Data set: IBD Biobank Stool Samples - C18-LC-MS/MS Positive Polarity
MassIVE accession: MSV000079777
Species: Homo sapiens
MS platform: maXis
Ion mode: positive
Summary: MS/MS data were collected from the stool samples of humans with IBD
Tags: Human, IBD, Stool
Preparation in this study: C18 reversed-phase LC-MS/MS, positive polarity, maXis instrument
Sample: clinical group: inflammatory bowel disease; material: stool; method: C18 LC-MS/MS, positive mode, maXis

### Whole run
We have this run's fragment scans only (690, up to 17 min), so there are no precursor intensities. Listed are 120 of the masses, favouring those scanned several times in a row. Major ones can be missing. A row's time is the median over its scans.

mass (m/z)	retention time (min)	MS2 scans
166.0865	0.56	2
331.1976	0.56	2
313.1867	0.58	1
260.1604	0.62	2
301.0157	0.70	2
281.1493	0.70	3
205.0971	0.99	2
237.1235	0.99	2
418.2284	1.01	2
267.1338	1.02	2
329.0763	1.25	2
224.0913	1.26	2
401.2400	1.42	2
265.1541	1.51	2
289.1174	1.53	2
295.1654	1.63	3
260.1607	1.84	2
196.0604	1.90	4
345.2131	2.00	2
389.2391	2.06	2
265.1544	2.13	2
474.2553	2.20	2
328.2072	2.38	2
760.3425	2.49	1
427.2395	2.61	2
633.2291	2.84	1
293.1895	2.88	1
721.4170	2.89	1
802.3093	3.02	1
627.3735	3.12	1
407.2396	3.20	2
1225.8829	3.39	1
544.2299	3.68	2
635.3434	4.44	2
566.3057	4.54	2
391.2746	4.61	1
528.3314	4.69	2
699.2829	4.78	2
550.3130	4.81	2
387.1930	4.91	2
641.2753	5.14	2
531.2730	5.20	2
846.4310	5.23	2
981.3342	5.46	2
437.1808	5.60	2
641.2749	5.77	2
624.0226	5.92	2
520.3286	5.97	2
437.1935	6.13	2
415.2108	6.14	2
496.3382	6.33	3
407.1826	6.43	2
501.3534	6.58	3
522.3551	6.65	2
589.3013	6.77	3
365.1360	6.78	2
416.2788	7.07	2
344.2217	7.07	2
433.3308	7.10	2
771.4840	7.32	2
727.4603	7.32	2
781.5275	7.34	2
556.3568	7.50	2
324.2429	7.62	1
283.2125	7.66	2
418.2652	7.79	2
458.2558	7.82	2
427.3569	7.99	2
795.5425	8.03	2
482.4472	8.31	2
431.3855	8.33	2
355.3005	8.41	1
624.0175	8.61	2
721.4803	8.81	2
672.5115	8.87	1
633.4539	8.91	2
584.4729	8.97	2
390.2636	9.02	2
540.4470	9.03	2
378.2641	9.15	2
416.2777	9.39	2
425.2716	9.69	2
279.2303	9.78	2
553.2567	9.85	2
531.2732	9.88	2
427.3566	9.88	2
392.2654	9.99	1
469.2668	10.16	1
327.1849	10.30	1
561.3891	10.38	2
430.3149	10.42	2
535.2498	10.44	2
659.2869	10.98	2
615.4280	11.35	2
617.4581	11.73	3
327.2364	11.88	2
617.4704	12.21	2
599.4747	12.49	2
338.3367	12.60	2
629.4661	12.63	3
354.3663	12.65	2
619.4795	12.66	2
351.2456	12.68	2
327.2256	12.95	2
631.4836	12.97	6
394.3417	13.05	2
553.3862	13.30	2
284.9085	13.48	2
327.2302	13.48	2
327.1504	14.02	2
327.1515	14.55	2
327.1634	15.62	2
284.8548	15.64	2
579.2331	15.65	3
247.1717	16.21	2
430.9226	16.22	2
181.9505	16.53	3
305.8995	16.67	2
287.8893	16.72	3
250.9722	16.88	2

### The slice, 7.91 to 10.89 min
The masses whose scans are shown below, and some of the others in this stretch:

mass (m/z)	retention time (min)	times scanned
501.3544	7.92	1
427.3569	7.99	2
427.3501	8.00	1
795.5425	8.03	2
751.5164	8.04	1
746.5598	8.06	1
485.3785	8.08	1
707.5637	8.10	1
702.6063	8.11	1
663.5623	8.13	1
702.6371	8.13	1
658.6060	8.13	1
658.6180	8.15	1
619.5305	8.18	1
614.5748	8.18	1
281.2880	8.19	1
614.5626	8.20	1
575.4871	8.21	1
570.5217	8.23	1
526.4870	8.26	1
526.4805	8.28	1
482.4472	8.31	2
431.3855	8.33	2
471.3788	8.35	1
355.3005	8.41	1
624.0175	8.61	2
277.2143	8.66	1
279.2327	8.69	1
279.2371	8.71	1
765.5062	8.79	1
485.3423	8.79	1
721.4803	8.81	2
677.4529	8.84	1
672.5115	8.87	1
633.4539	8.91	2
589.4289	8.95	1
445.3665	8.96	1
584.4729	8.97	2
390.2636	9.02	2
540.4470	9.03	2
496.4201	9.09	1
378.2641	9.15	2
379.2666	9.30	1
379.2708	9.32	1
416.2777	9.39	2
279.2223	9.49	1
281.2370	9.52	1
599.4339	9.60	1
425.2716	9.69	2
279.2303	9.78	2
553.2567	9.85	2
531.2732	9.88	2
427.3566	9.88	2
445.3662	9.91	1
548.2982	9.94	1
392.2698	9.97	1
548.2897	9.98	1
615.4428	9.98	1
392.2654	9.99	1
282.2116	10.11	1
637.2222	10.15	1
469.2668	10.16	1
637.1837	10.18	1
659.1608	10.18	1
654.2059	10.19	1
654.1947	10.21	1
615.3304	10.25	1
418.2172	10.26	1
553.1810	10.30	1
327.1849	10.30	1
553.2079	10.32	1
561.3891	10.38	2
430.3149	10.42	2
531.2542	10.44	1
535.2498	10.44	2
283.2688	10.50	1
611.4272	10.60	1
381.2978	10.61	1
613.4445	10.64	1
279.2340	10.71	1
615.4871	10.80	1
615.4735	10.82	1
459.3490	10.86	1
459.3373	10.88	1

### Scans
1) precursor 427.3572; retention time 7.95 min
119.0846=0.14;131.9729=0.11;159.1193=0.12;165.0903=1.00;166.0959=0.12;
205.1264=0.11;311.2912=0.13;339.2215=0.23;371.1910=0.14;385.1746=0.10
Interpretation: Tentative composition C29H47O2+. (p = 0.79).
Fragment ions: 119.0846: C9H11+; 165.0903: C10H13O2+; 311.2912: C20H39O2+

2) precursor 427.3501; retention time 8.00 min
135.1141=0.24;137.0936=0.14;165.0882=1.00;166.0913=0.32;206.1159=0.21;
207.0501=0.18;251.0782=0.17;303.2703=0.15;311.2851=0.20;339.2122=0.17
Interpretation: No formula scored well. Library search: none.

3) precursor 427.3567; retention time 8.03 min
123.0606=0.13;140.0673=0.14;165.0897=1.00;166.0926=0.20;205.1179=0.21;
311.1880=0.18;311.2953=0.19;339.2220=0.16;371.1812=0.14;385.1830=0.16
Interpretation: Tentative composition C29H47O2+. Some main peaks are unassigned, so the spectrum may be mixed.

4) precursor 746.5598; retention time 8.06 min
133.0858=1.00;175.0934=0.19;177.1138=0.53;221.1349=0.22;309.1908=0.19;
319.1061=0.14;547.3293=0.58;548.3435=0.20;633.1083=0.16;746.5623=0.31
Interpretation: Tentative composition C37H80NO13+.

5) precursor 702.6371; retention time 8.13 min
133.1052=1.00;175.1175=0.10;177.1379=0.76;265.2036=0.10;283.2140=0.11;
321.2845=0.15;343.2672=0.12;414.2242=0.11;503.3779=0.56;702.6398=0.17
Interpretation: Tentative composition C45H84NO4+. Some main peaks are unassigned, so the spectrum may be mixed.

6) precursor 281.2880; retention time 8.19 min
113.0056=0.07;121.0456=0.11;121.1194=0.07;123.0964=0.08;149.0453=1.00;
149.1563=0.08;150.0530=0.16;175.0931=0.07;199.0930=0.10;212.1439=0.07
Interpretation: No formula scored well. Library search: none.

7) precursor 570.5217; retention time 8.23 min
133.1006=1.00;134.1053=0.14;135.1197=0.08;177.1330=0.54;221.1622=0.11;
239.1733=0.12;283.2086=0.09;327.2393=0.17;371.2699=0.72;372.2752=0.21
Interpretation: Tentative composition C38H68NO2+. Some main peaks are unassigned, so the spectrum may be mixed.

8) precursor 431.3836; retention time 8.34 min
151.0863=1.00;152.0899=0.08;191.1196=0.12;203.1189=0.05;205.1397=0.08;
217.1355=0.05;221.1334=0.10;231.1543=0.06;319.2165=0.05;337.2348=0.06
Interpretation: Formula candidates: C24H51N2O4+ 0.09. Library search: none.

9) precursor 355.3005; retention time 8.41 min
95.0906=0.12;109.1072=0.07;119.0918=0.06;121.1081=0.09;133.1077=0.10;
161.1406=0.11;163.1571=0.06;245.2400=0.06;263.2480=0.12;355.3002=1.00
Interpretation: No formula scored well. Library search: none.

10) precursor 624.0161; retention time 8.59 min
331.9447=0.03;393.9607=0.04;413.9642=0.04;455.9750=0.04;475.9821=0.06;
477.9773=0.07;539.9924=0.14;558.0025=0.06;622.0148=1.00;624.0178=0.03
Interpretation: Likely inorganic or metal-containing ion. (p = 0.80)

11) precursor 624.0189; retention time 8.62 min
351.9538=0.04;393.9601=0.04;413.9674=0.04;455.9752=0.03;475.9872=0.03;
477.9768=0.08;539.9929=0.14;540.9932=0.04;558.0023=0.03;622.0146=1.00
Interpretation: Likely inorganic or metal-containing ion. (p = 0.80)

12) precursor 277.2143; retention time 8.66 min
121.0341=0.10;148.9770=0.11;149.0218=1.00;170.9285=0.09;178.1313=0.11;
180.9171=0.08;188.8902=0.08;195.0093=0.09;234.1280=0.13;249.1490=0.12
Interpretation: No formula scored well. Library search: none.

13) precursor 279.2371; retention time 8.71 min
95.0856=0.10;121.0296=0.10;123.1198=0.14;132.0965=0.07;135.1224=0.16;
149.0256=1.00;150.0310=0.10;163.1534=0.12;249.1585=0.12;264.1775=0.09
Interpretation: No formula scored well. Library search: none.

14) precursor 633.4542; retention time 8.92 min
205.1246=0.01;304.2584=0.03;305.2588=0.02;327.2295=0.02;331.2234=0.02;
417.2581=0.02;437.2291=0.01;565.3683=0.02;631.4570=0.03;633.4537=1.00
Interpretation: Tentative composition C32H66NaO10+. Another ion of the same compound would help confirm this.

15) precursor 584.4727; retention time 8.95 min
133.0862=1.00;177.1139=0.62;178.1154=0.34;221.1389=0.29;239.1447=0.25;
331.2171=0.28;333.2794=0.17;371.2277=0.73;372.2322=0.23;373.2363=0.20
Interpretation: Tentative composition C30H66NO9+.

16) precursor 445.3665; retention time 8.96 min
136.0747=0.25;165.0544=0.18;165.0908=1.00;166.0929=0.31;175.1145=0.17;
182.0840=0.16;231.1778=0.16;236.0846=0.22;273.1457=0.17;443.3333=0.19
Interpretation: Tentative composition C29H49O3+. Some main peaks are unassigned, so the spectrum may be mixed.

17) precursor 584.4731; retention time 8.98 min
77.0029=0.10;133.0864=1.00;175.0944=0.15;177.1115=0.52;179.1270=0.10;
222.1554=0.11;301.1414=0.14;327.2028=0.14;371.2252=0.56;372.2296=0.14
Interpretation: [M+NH4]+ of C30H62O9; a weak lead is CCCCCCCCCCCCCCOCCOCCOCCOCCOCCOCCOCCOCCO or something close to it. (p = 0.69).
Fragment ions: 133.0864: C6H13O3+; 177.1115: C8H17O4+; 179.1270: C8H19O4+; 327.2028: C14H31O8+; 371.2252: C16H35O9+

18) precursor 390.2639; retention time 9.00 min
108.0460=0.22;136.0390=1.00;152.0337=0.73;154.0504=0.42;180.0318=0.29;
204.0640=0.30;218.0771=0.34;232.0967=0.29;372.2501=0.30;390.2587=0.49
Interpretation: Tentative composition C23H36NO4+. (p = 0.84).
Fragment ions: 136.0390: C7H6NO2+; 152.0337: C7H6NO3+; 154.0504: C7H8NO3+; 204.0640: C11H10NO3+; 232.0967: C13H14NO3+; 372.2501: C23H34NO3+ (H2O lost); 390.2587: C23H36NO4+ precursor

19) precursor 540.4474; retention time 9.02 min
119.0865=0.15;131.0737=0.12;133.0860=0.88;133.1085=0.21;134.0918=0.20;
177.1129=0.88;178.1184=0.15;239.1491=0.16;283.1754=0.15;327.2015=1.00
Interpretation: Tentative composition C28H62NO8+. (p = 0.58).
Fragment ions: 239.1491: C10H23O6+; 283.1754: C12H27O7+; 327.2015: C14H31O8+

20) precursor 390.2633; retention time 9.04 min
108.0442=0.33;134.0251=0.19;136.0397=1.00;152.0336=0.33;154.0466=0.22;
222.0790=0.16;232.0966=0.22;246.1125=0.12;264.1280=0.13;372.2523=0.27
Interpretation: Ion formula C23H36NO4+; adduct and structure open. (p = 0.96).
Fragment ions: 108.0442: C6H6NO+; 136.0397: C7H6NO2+; 152.0336: C7H6NO3+; 232.0966: C13H14NO3+; 246.1125: C14H16NO3+; 372.2523: C23H34NO3+ (H2O lost)

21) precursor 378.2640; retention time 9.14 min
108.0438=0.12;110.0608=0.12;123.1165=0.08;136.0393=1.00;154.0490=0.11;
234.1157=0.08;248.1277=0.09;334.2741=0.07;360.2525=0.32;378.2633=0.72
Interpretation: Ion formula C22H36NO4+; adduct and structure open. (p = 0.99). Class: Benzene and substituted derivatives.
Fragment ions: 108.0438: C6H6NO+; 110.0608: C6H8NO+; 123.1165: C9H15+; 136.0393: C7H6NO2+; 154.0490: C7H8NO3+; 248.1277: C14H18NO3+; 334.2741: C21H36NO2+ (CO2 lost); 360.2525: C22H34NO3+ (H2O lost); 378.2633: C22H36NO4+ precursor

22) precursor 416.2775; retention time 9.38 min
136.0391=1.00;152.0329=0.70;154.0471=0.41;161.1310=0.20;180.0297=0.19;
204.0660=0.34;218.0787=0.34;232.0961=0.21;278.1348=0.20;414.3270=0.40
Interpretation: C25H38NO4+; most likely C25H37NO4 as [M+H]+. No structure assigned. (p = 0.90).
Fragment ions: 136.0391: C7H6NO2+; 152.0329: C7H6NO3+; 161.1310: C12H17+; 180.0297: C8H6NO4+; 204.0660: C11H10NO3+; 232.0961: C13H14NO3+

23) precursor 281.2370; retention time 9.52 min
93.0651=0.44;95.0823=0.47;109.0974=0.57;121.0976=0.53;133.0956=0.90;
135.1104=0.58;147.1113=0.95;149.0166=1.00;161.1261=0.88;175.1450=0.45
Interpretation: No formula scored well. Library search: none.

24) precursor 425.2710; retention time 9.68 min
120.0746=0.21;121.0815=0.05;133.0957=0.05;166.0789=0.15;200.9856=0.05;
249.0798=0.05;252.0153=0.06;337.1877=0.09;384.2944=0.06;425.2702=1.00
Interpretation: Small ions: 133.0957 C5H13N2O2+. No formula scored well. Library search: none.

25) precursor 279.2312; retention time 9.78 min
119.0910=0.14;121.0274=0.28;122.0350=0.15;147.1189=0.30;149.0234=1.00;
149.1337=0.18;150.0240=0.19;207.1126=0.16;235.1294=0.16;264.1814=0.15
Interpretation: Tentative composition C18H31O2+. Some main peaks are unassigned, so the spectrum may be mixed.

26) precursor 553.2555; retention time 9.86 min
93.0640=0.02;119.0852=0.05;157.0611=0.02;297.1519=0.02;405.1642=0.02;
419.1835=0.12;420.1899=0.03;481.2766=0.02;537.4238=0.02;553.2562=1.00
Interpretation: Small ions: 119.0852 C9H11+. No formula scored well. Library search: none.

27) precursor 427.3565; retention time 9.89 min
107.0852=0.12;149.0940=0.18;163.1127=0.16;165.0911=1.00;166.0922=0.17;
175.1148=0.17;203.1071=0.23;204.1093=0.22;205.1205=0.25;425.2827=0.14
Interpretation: Ion formula C29H47O2+; adduct and structure open. (p = 0.97).
Fragment ions: 107.0852: C8H11+; 165.0911: C10H13O2+; 203.1071: C13H15O2+; 205.1205: C13H17O2+
Candidates for C29H46O2 [M+H]+, with the chance of each: CC(C)=CCCC(C)=CCCC(C)CCCC1(C)CCc2c(C)c(O)c(C)c(C)c2O1, p=0.07; CC(C)=CCCC(C)CCCC(C)=CCCC1(C)CCc2c(C)c(O)c(C)c(C)c2O1 (in silico), p=0.03; other, p=0.90

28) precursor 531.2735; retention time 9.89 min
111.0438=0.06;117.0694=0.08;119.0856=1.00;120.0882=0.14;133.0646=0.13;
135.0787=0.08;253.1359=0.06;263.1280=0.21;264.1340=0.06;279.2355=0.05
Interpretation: Small ions: 119.0856 C9H11+, 117.0694 C9H9+. No formula scored well. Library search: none.

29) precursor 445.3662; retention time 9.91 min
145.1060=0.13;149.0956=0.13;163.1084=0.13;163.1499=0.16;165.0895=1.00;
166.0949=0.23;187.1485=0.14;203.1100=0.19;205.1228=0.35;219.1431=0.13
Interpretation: Ion formula C29H49O3+; adduct and structure open. (p = 0.97).
Fragment ions: 149.0956: C10H13O+; 165.0895: C10H13O2+; 187.1485: C14H19+; 205.1228: C13H17O2+

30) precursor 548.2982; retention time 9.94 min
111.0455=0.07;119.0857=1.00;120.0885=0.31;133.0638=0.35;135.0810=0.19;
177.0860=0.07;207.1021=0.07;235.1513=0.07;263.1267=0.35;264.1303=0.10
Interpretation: Small ions: 135.0810 C9H11O+, 119.0857 C9H11+. No formula scored well. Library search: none.

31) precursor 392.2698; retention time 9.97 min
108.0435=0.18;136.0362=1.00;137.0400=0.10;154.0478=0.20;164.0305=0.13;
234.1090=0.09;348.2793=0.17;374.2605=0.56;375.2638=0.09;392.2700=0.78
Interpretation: Mass differences fit H2O to 374.2605, CO2 to 348.2793. No formula scored well. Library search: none.

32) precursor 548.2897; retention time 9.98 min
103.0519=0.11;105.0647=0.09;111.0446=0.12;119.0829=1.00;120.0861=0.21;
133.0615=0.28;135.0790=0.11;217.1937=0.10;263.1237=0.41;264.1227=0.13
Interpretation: Small ions: 111.0446 C6H7O2+, 105.0647 C3H9N2O2+. No formula scored well. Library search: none.

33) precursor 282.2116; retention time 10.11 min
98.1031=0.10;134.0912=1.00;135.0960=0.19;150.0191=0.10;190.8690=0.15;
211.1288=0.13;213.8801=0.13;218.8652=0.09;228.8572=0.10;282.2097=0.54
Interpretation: No formula scored well. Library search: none.

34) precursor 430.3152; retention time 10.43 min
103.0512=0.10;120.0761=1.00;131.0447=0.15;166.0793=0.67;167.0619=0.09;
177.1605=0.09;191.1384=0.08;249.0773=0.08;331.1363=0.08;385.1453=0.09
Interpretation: No formula scored well. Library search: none.

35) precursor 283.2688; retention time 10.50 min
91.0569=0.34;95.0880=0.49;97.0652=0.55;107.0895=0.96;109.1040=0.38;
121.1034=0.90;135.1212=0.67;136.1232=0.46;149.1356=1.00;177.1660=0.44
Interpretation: No formula scored well. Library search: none.

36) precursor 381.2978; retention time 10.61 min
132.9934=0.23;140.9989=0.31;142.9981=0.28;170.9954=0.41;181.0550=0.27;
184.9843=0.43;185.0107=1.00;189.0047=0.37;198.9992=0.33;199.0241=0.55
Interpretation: Small ions: 142.9981 C5H3O5+. No formula scored well. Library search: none.

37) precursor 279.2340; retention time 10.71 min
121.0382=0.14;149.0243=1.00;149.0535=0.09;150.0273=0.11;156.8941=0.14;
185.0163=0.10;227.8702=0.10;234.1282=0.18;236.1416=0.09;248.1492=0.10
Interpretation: No formula scored well. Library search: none.

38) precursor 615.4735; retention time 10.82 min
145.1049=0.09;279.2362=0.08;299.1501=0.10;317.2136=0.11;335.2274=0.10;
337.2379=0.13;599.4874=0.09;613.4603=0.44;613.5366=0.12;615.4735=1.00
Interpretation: No formula scored well. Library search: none.

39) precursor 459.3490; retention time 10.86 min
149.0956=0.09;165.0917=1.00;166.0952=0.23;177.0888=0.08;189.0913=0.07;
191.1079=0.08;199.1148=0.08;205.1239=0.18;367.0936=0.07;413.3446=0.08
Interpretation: Small ions: 165.0917 C10H13O2+. No formula scored well. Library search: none.

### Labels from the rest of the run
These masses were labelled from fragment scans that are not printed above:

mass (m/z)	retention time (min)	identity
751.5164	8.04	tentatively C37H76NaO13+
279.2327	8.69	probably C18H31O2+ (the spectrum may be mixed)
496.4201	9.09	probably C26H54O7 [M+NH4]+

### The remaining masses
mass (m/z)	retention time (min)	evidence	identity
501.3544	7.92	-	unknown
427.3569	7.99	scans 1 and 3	tentatively C29H47O2+
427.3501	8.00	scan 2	unknown
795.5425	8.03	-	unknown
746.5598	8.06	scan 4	tentatively C37H80NO13+
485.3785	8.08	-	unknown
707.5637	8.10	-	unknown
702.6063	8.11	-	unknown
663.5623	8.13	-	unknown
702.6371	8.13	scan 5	tentatively C45H84NO4+ (the spectrum may be mixed)
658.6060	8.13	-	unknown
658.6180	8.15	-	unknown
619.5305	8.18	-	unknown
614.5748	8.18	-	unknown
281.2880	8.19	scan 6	unknown
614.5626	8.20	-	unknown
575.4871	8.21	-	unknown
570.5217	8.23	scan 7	tentatively C38H68NO2+ (the spectrum may be mixed)
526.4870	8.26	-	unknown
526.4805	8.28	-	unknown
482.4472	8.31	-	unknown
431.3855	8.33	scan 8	unknown
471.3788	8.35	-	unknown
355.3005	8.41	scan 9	unknown
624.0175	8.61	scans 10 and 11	probably an inorganic or metal-containing ion
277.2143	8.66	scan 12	unknown
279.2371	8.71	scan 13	unknown
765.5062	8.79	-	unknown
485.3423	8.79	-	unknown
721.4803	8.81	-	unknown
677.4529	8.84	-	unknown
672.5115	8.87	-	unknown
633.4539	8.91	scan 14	tentatively C32H66NaO10+
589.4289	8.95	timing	probably [M+Na]+ of the molecule that gives 584.4729 (tentatively CCCCCCCCCCCCCCOCCOCCOCCOCCOCCOCCOCCOCCO or an isomer), usually a lab contaminant
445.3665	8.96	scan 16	tentatively C29H49O3+ (the spectrum may be mixed)
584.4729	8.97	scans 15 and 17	tentatively CCCCCCCCCCCCCCOCCOCCOCCOCCOCCOCCOCCOCCO or an isomer, C30H62O9 [M+NH4]+, usually a lab contaminant
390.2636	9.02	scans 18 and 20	tentatively C23H36NO4+
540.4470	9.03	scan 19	tentatively C28H62NO8+
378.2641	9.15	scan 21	C22H36NO4+
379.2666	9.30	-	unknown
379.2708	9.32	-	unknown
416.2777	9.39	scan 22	probably C25H37NO4 [M+H]+
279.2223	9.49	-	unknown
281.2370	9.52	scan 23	unknown
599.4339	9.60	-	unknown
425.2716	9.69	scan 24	unknown
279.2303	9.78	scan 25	tentatively C18H31O2+ (the spectrum may be mixed)
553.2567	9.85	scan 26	unknown
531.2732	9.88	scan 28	unknown
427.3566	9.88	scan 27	C29H47O2+
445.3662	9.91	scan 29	C29H49O3+
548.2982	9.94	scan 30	unknown
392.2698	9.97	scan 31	unknown
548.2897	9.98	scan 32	unknown
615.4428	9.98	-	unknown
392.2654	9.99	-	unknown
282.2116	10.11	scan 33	unknown
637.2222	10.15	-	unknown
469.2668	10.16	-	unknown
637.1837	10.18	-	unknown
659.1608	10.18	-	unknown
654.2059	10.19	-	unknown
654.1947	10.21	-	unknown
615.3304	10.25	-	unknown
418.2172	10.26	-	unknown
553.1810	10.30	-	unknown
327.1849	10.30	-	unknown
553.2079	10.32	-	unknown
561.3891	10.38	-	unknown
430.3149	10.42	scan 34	unknown
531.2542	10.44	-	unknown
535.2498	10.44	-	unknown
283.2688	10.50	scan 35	unknown
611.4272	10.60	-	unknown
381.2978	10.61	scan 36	unknown
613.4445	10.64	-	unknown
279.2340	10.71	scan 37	unknown
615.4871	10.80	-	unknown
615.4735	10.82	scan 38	unknown
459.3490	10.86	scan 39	unknown
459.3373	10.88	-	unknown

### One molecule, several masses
- At 8.97 min, 2 masses probably come from one molecule, tentatively CCCCCCCCCCCCCCOCCOCCOCCOCCOCCOCCOCCOCCO or an isomer (C30H62O9), usually a lab contaminant: 584.4729 [M+NH4]+ and 589.4289 [M+Na]+.